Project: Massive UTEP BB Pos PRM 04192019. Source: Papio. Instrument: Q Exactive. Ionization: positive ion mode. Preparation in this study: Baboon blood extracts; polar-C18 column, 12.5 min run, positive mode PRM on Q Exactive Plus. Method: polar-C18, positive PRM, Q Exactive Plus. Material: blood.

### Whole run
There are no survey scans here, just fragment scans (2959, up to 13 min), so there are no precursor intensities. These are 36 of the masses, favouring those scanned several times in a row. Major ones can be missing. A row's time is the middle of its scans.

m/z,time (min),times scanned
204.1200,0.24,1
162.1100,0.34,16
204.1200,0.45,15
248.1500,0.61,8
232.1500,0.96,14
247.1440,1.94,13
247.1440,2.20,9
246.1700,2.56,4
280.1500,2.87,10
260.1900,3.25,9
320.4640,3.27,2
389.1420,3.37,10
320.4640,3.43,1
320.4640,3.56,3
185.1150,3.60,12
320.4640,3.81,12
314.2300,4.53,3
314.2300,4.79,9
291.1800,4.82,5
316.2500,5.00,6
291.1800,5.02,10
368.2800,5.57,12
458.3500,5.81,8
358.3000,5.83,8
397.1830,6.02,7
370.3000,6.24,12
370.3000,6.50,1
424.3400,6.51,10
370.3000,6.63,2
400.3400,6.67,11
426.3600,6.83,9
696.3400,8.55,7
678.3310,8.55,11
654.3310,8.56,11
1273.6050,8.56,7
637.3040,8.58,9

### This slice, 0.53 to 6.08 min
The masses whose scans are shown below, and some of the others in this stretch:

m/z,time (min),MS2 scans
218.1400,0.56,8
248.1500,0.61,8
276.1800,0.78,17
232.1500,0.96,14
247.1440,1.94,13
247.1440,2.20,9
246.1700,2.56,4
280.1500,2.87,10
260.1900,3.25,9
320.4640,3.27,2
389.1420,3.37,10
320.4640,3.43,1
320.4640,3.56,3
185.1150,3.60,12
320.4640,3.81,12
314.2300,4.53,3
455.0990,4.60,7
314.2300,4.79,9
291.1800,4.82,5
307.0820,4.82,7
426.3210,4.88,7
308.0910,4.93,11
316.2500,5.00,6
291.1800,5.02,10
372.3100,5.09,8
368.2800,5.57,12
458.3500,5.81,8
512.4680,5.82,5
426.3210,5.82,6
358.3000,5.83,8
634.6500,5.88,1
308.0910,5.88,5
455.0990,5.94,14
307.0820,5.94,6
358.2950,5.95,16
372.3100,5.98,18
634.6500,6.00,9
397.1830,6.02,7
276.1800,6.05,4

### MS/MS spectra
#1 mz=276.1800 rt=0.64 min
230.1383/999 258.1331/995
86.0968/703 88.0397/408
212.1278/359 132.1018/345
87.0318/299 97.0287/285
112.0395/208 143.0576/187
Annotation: Reads as inorganic or metal-containing ion. This scan alone may not settle the call. Estimated probability 0.78.

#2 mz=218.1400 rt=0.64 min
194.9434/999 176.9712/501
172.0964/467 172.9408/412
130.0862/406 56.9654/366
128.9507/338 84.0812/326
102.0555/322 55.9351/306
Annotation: Ion formula probably C10H20NO4+.

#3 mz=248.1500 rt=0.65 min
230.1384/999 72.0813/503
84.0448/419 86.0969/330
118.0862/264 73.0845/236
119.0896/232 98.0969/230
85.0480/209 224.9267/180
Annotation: Ion formula probably C11H22NO5+. This scan alone may not settle the call. Estimated probability 0.80.
Assigned peaks:
- m/z 230.1384 C11H20NO4+
- m/z 118.0862 C5H12NO2+
- m/z 98.0969 C6H12N+
- m/z 86.0969 C5H12N+
- m/z 84.0448 C4H6NO+
- m/z 72.0813 C4H10N+

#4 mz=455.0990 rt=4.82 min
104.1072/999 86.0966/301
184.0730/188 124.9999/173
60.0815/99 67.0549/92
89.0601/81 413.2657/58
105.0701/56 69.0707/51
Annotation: Fragments with one fitting formula: 105.0701 C8H9+, 104.1072 C5H14NO+, 89.0601 C4H9O2+, 86.0966 C5H12N+, 69.0707 C5H9+, 67.0549 C5H7+, 60.0815 C3H10N+. Commonly read as 104.1072 (choline), though other structures fit. Formula: undetermined. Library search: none.

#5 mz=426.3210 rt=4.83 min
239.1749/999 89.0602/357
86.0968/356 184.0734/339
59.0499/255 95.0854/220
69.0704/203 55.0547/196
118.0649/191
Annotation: Fragments with one fitting formula: 89.0602 C4H9O2+, 86.0968 C5H12N+, 69.0704 C5H9+, 59.0499 C3H7O+, 55.0547 C4H7+. Commonly read as 89.0602 (polyethylene glycol unit), though other structures fit. Formula: undetermined. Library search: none.

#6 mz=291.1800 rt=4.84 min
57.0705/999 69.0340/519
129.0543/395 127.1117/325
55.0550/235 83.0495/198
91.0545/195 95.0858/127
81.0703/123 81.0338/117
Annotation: Ion C14H27O6+, likely [M+H]+ of C14H26O6; structure open. Estimated probability 0.88.
Assigned peaks:
- m/z 129.0543 C6H9O3+
- m/z 127.1117 C8H15O+
- m/z 95.0858 C7H11+
- m/z 91.0545 C7H7+
- m/z 83.0495 C5H7O+
- m/z 81.0703 C6H9+
- m/z 81.0338 C5H5O+
- m/z 69.0340 C4H5O+
- m/z 57.0705 C4H9+
- m/z 55.0550 C4H7+

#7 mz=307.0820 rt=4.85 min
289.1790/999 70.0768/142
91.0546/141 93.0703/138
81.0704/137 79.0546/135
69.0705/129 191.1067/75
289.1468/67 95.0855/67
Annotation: Ion formula probably C15H15O7+. This spectrum alone may not be enough to confirm it.

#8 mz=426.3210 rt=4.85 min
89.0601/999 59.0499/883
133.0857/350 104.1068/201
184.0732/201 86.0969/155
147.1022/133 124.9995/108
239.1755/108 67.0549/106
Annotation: Ion formula probably C24H44NO5+. Estimated probability 0.70.
Assigned peaks:
- m/z 147.1022 C7H15O3+
- m/z 104.1068 C5H14NO+
- m/z 86.0969 C5H12N+
- m/z 67.0549 C5H7+
- m/z 59.0499 C3H7O+

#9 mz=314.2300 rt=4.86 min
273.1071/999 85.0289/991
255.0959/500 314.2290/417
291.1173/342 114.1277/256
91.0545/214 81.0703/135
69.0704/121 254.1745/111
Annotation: Fragments with one fitting formula: 114.1277 C7H16N+, 91.0545 C7H7+, 85.0289 C4H5O2+, 81.0703 C6H9+, 69.0704 C5H9+. Commonly read as 91.0545 (benzyl or tropylium), though other structures fit. Formula: undetermined. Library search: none.

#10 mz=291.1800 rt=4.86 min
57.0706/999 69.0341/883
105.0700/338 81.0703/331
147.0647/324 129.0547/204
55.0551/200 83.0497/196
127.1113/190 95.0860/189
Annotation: Ion C14H27O6+, likely [M+H]+ of C14H26O6; structure open. Estimated probability 0.86.
Assigned peaks:
- m/z 147.0647 C6H11O4+
- m/z 129.0547 C6H9O3+
- m/z 127.1113 C8H15O+
- m/z 105.0700 C8H9+
- m/z 95.0860 C7H11+
- m/z 83.0497 C5H7O+
- m/z 81.0703 C6H9+
- m/z 69.0341 C4H5O+
- m/z 57.0706 C4H9+
- m/z 55.0551 C4H7+

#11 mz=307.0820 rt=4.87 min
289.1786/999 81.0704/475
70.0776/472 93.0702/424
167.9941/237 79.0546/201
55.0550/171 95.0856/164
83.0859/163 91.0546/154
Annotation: Ion formula probably C16H11N4O3+. This spectrum alone may not be enough to confirm it.

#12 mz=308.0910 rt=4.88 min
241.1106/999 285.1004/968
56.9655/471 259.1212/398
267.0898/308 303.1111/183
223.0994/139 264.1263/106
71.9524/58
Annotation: Reads as metal adduct ion. Estimated probability 0.63.

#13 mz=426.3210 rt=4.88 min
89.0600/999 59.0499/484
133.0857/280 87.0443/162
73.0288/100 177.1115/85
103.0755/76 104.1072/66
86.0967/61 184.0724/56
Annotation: Ion formula probably C24H44NO5+. Estimated probability 0.70.
Assigned peaks:
- m/z 104.1072 C5H14NO+
- m/z 103.0755 C5H11O2+
- m/z 87.0443 C4H7O2+
- m/z 86.0967 C5H12N+
- m/z 73.0288 C3H5O2+
- m/z 59.0499 C3H7O+

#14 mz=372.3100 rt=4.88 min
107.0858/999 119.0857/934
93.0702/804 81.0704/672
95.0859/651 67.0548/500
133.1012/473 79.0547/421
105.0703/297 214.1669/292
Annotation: Ion formula probably C21H42NO4+. Estimated probability 0.87.
Assigned peaks:
- m/z 133.1012 C10H13+
- m/z 119.0857 C9H11+
- m/z 107.0858 C8H11+
- m/z 105.0703 C8H9+
- m/z 95.0859 C7H11+
- m/z 93.0702 C7H9+
- m/z 81.0704 C6H9+
- m/z 79.0547 C6H7+
- m/z 67.0548 C5H7+

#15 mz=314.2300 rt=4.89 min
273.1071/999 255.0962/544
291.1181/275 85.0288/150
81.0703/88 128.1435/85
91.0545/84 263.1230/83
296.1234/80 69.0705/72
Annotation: Ion formula probably C17H32NO4+. This scan alone may not settle the call. Much of the strong signal is not assigned to this ion.

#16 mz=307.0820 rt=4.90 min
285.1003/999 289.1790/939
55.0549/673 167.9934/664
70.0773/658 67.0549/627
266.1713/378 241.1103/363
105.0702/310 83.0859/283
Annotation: Ion formula probably C16H11N4O3+. This spectrum alone may not be enough to confirm it.

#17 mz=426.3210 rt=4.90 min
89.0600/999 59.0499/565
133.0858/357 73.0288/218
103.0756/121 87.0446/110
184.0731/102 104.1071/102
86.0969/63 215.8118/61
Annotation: Ion formula probably C24H44NO5+. Estimated probability 0.70.
Assigned peaks:
- m/z 104.1071 C5H14NO+
- m/z 103.0756 C5H11O2+
- m/z 87.0446 C4H7O2+
- m/z 86.0969 C5H12N+
- m/z 73.0288 C3H5O2+
- m/z 59.0499 C3H7O+

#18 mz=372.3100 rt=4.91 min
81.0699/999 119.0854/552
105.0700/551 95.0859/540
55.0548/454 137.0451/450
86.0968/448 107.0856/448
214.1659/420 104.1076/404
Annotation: Fragments with one fitting formula: 107.0856 C8H11+, 105.0700 C8H9+, 104.1076 C5H14NO+, 95.0859 C7H11+, 86.0968 C5H12N+, 81.0699 C6H9+, 55.0548 C4H7+. Commonly read as 104.1076 (choline), though other structures fit. Tentative formulas, best first: C21H42NO4+, score 0.48. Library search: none.

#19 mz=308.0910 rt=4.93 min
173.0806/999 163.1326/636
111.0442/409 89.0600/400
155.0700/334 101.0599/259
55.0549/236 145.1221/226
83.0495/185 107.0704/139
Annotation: Fragments with one fitting formula: 107.0704 C4H11O3+, 89.0600 C4H9O2+, 55.0549 C4H7+. Commonly read as 89.0600 (polyethylene glycol unit), though other structures fit. Tentative formulas, best first: C10H18N3O6S+, score 0.19. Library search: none.

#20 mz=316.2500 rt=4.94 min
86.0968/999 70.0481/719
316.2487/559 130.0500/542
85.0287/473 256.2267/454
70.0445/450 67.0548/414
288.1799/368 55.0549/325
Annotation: The ion is C17H34NO4+. Estimated probability 0.91. Likely class: Fatty Acyls. This scan alone may not settle the call.
Assigned peaks:
- m/z 316.2487 C17H34NO4+ (precursor)
- m/z 256.2267 C15H30NO2+
- m/z 130.0500 C5H8NO3+
- m/z 86.0968 C5H12N+
- m/z 85.0287 C4H5O2+
- m/z 67.0548 C5H7+
- m/z 55.0549 C4H7+

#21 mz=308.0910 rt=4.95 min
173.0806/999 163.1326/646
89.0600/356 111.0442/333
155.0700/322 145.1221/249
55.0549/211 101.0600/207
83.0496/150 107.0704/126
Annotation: Fragments with one fitting formula: 107.0704 C4H11O3+, 89.0600 C4H9O2+, 55.0549 C4H7+. Commonly read as 89.0600 (polyethylene glycol unit), though other structures fit. Tentative formulas, best first: C10H18N3O6S+, score 0.15. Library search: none.

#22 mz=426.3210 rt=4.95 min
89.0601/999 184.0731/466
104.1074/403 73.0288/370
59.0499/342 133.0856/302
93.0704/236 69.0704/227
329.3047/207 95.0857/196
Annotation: Fragments with one fitting formula: 104.1074 C5H14NO+, 95.0857 C7H11+, 93.0704 C7H9+, 89.0601 C4H9O2+, 73.0288 C3H5O2+, 69.0704 C5H9+, 59.0499 C3H7O+. Commonly read as 104.1074 (choline), 89.0601 (polyethylene glycol unit), though other structures fit. Formula: undetermined. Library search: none.

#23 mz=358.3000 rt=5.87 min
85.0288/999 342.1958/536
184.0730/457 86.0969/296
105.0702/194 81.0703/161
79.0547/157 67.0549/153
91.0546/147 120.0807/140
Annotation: Fragments with one fitting formula: 105.0702 C8H9+, 91.0546 C7H7+, 86.0969 C5H12N+, 85.0288 C4H5O2+, 81.0703 C6H9+, 79.0547 C6H7+, 67.0549 C5H7+. Formula: undetermined. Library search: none.

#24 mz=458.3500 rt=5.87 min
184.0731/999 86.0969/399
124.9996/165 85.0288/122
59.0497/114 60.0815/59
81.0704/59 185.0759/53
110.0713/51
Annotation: Fragments with one fitting formula: 86.0969 C5H12N+, 85.0288 C4H5O2+, 81.0704 C6H9+, 60.0815 C3H10N+, 59.0497 C3H7O+. Formula: undetermined. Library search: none.

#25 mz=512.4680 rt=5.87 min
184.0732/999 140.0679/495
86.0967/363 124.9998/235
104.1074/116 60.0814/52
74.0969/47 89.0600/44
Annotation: Fragments with one fitting formula: 104.1074 C5H14NO+, 86.0967 C5H12N+, 60.0814 C3H10N+. Formula: undetermined. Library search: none.

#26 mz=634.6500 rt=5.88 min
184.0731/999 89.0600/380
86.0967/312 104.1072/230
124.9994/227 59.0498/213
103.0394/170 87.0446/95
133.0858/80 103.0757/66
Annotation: Fragments with one fitting formula: 104.1072 C5H14NO+, 103.0394 C4H7O3+, 89.0600 C4H9O2+, 87.0446 C4H7O2+, 86.0967 C5H12N+, 59.0498 C3H7O+. Commonly read as 104.1072 (choline), 89.0600 (polyethylene glycol unit), though other structures fit. Formula: undetermined. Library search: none.

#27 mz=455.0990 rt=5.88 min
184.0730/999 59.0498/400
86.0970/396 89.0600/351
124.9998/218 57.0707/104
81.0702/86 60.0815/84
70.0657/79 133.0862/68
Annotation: Fragments with one fitting formula: 89.0600 C4H9O2+, 86.0970 C5H12N+, 81.0702 C6H9+, 70.0657 C4H8N+, 60.0815 C3H10N+, 59.0498 C3H7O+, 57.0707 C4H9+. Commonly read as 89.0600 (polyethylene glycol unit), though other structures fit. Formula: undetermined. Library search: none.

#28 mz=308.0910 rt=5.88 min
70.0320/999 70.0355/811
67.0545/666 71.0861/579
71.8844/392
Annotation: Ion formula probably C16H15NNaO4+. Another ion of the same compound would help confirm this.

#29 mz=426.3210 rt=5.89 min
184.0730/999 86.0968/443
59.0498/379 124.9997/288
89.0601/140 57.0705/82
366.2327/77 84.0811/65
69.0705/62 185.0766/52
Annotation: Fragments with one fitting formula: 89.0601 C4H9O2+, 86.0968 C5H12N+, 84.0811 C5H10N+, 69.0705 C5H9+, 59.0498 C3H7O+, 57.0705 C4H9+. Formula: undetermined. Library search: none.

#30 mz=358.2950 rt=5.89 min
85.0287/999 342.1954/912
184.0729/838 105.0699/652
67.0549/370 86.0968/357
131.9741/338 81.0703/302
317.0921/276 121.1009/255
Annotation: Fragments with one fitting formula: 105.0699 C8H9+, 86.0968 C5H12N+, 85.0287 C4H5O2+, 81.0703 C6H9+, 67.0549 C5H7+. Formula: undetermined. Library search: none.

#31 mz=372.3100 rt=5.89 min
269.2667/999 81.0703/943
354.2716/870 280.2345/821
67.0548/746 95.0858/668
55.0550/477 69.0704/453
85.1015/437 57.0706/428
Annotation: Fragments with one fitting formula: 95.0858 C7H11+, 85.1015 C6H13+, 81.0703 C6H9+, 69.0704 C5H9+, 67.0548 C5H7+, 57.0706 C4H9+, 55.0550 C4H7+. Formula: undetermined. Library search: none.

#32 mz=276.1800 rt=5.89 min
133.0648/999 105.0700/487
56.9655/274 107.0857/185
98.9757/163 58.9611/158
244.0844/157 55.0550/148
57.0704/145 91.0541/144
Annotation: Ion formula probably C13H26NO5+. This scan alone may not settle the call. Estimated probability 0.80.
Assigned peaks:
- m/z 133.0648 C9H9O+
- m/z 107.0857 C8H11+
- m/z 105.0700 C8H9+
- m/z 91.0541 C7H7+
- m/z 57.0704 C4H9+
- m/z 55.0550 C4H7+

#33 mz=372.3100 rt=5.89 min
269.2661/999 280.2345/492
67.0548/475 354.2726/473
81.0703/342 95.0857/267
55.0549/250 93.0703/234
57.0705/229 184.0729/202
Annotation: Ion formula probably C21H42NO4+. This scan alone may not settle the call. Estimated probability 0.84.
Assigned peaks:
- m/z 95.0857 C7H11+
- m/z 93.0703 C7H9+
- m/z 81.0703 C6H9+
- m/z 67.0548 C5H7+
- m/z 57.0705 C4H9+
- m/z 55.0549 C4H7+

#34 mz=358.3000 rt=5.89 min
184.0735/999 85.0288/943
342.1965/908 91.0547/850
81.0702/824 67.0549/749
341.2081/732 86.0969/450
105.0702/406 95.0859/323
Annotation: Fragments with one fitting formula: 105.0702 C8H9+, 95.0859 C7H11+, 91.0547 C7H7+, 86.0969 C5H12N+, 85.0288 C4H5O2+, 81.0702 C6H9+, 67.0549 C5H7+. Commonly read as 91.0547 (benzyl or tropylium), though other structures fit. Formula: undetermined. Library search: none.

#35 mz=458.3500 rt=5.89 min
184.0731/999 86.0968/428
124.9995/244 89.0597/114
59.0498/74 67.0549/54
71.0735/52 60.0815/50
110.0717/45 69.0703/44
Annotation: Fragments with one fitting formula: 89.0597 C4H9O2+, 86.0968 C5H12N+, 67.0549 C5H7+, 60.0815 C3H10N+, 59.0498 C3H7O+. Formula: undetermined. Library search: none.

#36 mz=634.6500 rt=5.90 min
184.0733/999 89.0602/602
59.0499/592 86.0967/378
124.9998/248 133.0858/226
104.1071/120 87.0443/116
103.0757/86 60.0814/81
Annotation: Fragments with one fitting formula: 104.1071 C5H14NO+, 89.0602 C4H9O2+, 87.0443 C4H7O2+, 86.0967 C5H12N+, 60.0814 C3H10N+, 59.0499 C3H7O+. Commonly read as 89.0602 (polyethylene glycol unit), though other structures fit. Formula: undetermined. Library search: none.

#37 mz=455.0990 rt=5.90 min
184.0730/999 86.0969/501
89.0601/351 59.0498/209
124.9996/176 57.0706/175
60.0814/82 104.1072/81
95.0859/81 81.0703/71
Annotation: Fragments with one fitting formula: 104.1072 C5H14NO+, 95.0859 C7H11+, 89.0601 C4H9O2+, 86.0969 C5H12N+, 81.0703 C6H9+, 60.0814 C3H10N+, 59.0498 C3H7O+, 57.0706 C4H9+. Commonly read as 89.0601 (polyethylene glycol unit), though other structures fit. Formula: undetermined. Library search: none.

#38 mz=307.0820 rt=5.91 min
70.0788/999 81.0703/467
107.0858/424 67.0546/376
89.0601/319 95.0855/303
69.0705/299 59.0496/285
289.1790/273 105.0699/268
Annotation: Ion formula probably C16H11N4O3+. This spectrum alone may not be enough to confirm it.

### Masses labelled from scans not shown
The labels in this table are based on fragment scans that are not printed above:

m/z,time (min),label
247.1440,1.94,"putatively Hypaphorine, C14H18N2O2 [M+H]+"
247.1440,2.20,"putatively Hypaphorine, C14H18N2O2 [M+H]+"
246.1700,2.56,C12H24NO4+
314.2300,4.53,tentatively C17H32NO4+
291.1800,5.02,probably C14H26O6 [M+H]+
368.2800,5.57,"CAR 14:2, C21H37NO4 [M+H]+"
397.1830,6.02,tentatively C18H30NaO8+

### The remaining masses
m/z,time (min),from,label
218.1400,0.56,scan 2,tentatively C10H20NO4+
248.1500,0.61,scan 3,tentatively C11H22NO5+
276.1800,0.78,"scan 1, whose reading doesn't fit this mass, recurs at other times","unlabelled (perhaps background, or a peak's tail)"
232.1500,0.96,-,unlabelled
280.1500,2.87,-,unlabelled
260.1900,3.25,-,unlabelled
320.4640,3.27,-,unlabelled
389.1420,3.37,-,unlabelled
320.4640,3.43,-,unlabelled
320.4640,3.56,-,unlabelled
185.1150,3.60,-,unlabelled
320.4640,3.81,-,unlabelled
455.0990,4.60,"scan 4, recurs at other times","unlabelled (perhaps background, or a peak's tail)"
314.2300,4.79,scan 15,tentatively C17H32NO4+ (the spectrum may be mixed)
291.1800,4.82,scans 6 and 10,probably C14H26O6 [M+H]+
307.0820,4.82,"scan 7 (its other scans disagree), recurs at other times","tentatively C15H15O7+ (perhaps background, or a peak's tail)"
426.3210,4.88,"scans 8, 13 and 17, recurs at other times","tentatively C24H44NO5+ (perhaps background, or a peak's tail)"
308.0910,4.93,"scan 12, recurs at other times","probably a metal adduct ion (perhaps background, or a peak's tail)"
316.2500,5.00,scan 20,probably C17H34NO4+
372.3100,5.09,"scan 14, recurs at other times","tentatively C21H42NO4+ (perhaps background, or a peak's tail)"
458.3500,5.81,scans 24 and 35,unlabelled
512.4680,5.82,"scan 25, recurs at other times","unlabelled (perhaps background, or a peak's tail)"
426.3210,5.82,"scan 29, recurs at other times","unlabelled (perhaps background, or a peak's tail)"
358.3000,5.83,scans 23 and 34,unlabelled
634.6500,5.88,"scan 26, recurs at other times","unlabelled (perhaps background, or a peak's tail)"
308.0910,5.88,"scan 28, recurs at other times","tentatively C16H15NNaO4+ (perhaps background, or a peak's tail)"
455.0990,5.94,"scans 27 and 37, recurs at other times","unlabelled (perhaps background, or a peak's tail)"
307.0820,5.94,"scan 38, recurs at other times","tentatively C16H11N4O3+ (perhaps background, or a peak's tail)"
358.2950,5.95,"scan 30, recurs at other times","unlabelled (perhaps background, or a peak's tail)"
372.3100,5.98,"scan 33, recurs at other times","tentatively C21H42NO4+ (perhaps background, or a peak's tail)"
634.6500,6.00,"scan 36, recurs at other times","unlabelled (perhaps background, or a peak's tail)"
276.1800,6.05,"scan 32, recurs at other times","tentatively C13H26NO5+ (perhaps background, or a peak's tail)"